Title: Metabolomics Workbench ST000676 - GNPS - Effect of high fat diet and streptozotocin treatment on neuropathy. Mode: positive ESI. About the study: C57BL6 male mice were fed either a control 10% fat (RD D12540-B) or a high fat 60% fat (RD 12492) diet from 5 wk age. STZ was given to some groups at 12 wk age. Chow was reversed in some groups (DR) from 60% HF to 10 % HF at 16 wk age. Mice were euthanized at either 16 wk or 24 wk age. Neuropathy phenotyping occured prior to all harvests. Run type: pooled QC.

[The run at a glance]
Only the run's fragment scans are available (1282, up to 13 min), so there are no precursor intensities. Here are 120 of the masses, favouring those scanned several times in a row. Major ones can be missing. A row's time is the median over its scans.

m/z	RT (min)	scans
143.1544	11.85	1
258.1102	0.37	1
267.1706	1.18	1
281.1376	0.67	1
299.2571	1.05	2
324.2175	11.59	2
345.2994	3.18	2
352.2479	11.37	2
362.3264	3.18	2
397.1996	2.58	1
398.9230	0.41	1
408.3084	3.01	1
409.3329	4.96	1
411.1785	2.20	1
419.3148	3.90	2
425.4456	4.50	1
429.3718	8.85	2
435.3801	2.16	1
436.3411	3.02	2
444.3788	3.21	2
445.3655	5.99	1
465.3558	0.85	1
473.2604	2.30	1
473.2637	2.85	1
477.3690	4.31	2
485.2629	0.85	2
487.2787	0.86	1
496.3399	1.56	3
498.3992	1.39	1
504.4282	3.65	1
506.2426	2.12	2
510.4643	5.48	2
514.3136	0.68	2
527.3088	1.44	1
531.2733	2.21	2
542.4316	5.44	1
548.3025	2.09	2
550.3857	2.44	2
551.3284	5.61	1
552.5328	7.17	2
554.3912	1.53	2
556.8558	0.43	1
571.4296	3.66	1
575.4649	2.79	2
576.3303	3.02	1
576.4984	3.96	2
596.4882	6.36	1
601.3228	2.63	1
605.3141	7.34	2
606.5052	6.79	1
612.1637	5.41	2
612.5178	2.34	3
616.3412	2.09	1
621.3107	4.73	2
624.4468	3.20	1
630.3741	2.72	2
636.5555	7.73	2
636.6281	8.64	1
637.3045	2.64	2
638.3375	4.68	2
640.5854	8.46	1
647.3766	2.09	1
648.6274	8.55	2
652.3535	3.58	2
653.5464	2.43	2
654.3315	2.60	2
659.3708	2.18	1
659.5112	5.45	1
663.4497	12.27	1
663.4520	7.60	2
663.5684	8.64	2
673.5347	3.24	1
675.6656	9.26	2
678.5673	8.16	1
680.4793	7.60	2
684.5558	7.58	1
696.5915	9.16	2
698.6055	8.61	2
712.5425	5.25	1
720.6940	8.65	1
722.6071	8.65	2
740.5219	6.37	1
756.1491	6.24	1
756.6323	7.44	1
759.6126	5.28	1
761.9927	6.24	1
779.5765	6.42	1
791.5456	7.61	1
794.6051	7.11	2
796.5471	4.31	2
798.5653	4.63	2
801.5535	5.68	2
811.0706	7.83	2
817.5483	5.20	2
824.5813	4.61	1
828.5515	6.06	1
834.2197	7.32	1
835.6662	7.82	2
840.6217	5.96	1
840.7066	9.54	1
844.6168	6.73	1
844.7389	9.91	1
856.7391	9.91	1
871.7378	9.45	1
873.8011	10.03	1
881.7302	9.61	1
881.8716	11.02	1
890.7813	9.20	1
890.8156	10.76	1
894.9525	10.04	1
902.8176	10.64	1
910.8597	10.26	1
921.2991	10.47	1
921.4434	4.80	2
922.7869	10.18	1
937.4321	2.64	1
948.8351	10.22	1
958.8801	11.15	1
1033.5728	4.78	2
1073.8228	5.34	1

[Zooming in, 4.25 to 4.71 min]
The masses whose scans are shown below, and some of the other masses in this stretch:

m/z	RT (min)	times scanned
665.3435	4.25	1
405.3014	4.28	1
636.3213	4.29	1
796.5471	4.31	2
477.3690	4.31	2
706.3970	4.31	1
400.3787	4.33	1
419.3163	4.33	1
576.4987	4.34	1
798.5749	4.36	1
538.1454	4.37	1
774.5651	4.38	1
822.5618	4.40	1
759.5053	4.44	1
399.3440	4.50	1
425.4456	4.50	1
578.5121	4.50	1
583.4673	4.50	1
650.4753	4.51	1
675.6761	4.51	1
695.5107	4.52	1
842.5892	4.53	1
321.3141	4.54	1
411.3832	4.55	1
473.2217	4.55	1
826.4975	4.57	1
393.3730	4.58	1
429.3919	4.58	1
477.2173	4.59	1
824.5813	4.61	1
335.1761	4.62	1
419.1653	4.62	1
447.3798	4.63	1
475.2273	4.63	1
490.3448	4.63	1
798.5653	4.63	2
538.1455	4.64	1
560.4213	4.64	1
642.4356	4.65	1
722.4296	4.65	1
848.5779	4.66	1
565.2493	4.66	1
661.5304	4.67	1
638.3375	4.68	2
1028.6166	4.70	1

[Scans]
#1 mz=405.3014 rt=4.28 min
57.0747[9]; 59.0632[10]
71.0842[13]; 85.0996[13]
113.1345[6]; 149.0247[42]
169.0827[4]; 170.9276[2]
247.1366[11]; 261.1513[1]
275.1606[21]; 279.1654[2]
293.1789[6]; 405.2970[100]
Composition C25H41O4+; not identified further. A better scan would help confirm this.

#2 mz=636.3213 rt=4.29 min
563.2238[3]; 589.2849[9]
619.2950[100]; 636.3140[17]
Precursor loses NH3 to 619.2950. Ranked ion formulas (unconfirmed): C29H50NO14+ 0.46; C36H44F2N3O5+ 0.11.

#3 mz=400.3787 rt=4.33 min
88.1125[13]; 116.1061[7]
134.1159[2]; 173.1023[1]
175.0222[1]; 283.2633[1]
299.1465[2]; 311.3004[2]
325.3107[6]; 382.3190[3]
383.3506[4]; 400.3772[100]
Composition C24H50NO3+; not identified further.

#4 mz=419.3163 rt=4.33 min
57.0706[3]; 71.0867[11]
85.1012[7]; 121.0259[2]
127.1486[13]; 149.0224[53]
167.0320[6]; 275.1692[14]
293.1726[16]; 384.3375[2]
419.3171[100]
Likely formula C26H42O4 ([M+H]+, ion C26H43O4+). A better scan would help confirm this.
Ranked candidates for C26H42O4 [M+H]+: 0.12 Diisononyl phthalate, CC(C)CCCCCCOC(=O)c1ccccc1C(=O)OCCCCCCC(C)C | 0.11 2-(15-methylheptadecoxycarbonyl)benzoic acid, CCC(C)CCCCCCCCCCCCCCOC(=O)c1ccccc1C(=O)O | 0.08 2-(16-methylheptadecoxycarbonyl)benzoic acid, CC(C)CCCCCCCCCCCCCCCOC(=O)c1ccccc1C(=O)O | 0.06 bis(4,5-dimethylheptyl) benzene-1,2-dicarboxylate, CCC(C)C(C)CCCOC(=O)c1ccccc1C(=O)OCCCC(C)C(C)CC | 0.04 CCCCCCCCCCCCOC(=O)c1ccccc1C(=O)OC(C)C(C)(C)C | 0.59 none of these

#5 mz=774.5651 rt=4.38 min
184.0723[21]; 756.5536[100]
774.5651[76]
Precursor loses H2O to 756.5536. Probably PC 34:2;O, C42H80NO9P, as [M+H]+.

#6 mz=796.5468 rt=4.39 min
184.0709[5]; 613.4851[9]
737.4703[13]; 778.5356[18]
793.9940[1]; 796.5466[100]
Elutes with scan 5, and together they fit one molecule, C42H80NO9P, as [M+H]+ there and [M+Na]+ here. Precursor loses H2O to 778.5356, C3H9N to 737.4703. A weak lead: PC 34:2;O, C42H80NO9P, [M+Na]+. This ion alone may not settle the call.

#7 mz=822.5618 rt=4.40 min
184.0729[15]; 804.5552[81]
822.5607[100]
Probably PC 38:6;O, C46H80NO9P, as [M+H]+.

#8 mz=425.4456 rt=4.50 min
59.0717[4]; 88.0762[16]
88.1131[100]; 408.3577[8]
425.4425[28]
Best ion formula, uncertain: C27H57N2O+.

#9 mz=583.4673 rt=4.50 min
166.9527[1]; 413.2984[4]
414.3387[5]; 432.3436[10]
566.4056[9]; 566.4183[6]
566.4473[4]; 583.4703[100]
Best ion formula, uncertain: C36H64NaO4+. This ion alone may not settle the call.

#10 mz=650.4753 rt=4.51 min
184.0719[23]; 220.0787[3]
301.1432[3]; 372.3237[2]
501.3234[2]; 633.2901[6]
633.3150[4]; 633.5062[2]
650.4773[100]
phosphatidylcholine; PC 26:0; C34H68NO8P; [M+H]+.

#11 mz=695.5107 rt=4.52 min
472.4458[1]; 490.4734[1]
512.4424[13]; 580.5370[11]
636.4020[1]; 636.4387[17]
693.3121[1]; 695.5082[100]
Lipid SM 32:2;O2 (C37H73N2O6P, [M+Na]+); chains and positions are not fixed.

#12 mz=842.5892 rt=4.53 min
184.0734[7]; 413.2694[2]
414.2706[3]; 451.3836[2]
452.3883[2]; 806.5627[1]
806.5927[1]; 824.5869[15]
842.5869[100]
Best ion formula, uncertain: C46H85NO10P+. A better scan would help confirm this.

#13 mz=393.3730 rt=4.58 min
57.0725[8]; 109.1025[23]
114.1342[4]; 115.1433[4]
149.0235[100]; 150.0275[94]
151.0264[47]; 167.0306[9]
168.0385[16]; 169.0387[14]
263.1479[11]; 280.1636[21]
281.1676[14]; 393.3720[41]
Best ion formula, uncertain: C26H49O2+. This ion alone may not settle the call. Some main peaks are unassigned, so the spectrum may be mixed.

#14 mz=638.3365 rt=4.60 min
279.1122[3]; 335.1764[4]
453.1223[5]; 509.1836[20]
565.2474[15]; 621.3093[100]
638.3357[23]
Precursor loses NH3 to 621.3093. Best ion formula, uncertain: C33H54NO7P2+.
Ranked candidates for C33H50O7P2 [M+NH4]+: 0.39 CC(C)(C)c1ccc(OP2OCC3(CO2)COP(=O)(Oc2ccc(C(C)(C)C)cc2C(C)(C)C)OC3)c(C(C)(C)C)c1 | 0.61 none of these

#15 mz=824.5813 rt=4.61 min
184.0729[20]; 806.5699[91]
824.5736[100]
Precursor loses H2O to 806.5699. Assigned product ions: 806.5699 C46H81NO8P+, 184.0729 C5H15NO4P+. A weak lead: PC 38:5;O, C46H82NO9P, [M+H]+.

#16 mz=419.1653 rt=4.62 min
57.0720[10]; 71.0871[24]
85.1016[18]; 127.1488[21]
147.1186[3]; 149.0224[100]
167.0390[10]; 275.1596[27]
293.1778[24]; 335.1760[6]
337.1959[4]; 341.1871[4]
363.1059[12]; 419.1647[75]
Low-mass fragments fit 127.1488 C9H19+, 85.1016 C6H13+.

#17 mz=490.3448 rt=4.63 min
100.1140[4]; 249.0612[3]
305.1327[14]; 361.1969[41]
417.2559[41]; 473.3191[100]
Precursor loses NH3 to 473.3191. Assigned product ions: 473.3191 C29H46O3P+, 417.2559 C25H38O3P+. Best ion formula, uncertain: C29H49NO3P+.

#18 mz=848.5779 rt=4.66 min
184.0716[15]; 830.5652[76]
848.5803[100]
Precursor loses H2O to 830.5652. Probably PC 40:7;O, C48H82NO9P, as [M+H]+.

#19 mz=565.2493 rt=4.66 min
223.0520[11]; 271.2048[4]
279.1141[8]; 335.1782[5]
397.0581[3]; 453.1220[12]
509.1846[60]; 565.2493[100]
Precursor loses C4H8 to 509.1846. Assigned product ions: 509.1846 C25H35O7P2+, 453.1220 C21H27O7P2+, 223.0520 C11H12O3P+. Best ion formula, uncertain: C29H43O7P2+.

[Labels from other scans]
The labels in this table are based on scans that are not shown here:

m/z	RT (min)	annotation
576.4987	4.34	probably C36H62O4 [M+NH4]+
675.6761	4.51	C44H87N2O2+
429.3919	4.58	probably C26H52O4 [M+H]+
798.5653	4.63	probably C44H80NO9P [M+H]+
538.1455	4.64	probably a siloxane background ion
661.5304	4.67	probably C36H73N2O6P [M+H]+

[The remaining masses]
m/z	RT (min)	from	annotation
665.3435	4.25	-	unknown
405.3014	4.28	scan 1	probably C25H41O4+
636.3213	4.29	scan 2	unknown
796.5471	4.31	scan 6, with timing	probably [M+Na]+ of the molecule that gives 774.5651 (likely PC 34:2;O)
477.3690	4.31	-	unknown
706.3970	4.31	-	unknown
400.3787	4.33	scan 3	C24H50NO3+
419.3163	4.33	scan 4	probably C26H42O4 [M+H]+
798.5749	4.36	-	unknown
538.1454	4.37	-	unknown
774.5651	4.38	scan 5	likely PC 34:2;O, C42H80NO9P [M+H]+
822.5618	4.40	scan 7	likely PC 38:6;O, C46H80NO9P [M+H]+
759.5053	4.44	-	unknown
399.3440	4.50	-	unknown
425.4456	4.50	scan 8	tentatively C27H57N2O+
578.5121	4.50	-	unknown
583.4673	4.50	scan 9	tentatively C36H64NaO4+
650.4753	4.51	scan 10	PC 26:0, C34H68NO8P [M+H]+
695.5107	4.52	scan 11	SM 32:2;O2, C37H73N2O6P [M+Na]+
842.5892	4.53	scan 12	tentatively C46H85NO10P+
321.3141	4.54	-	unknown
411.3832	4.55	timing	probably [M+H-H2O]+ of the molecule that gives 429.3919 (C26H52O4)
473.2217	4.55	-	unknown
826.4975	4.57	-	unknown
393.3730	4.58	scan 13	tentatively C26H49O2+ (the spectrum may be mixed)
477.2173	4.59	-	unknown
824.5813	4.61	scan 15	tentatively PC 38:5;O, C46H82NO9P [M+H]+
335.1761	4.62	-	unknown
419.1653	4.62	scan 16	unknown
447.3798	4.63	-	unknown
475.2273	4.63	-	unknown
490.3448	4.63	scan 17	tentatively C29H49NO3P+
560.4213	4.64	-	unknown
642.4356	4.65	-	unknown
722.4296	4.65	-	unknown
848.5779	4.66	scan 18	likely PC 40:7;O, C48H82NO9P [M+H]+
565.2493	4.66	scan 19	tentatively C29H43O7P2+
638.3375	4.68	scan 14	tentatively C33H54NO7P2+
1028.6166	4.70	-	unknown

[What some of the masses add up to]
- At 4.38 min, 2 masses probably come from one molecule, likely PC 34:2;O (C42H80NO9P): 774.5651 [M+H]+ and 796.5471 [M+Na]+.
- At 4.58 min, 2 masses probably come from one molecule, C26H52O4: 429.3919 [M+H]+ and 411.3832 [M+H-H2O]+.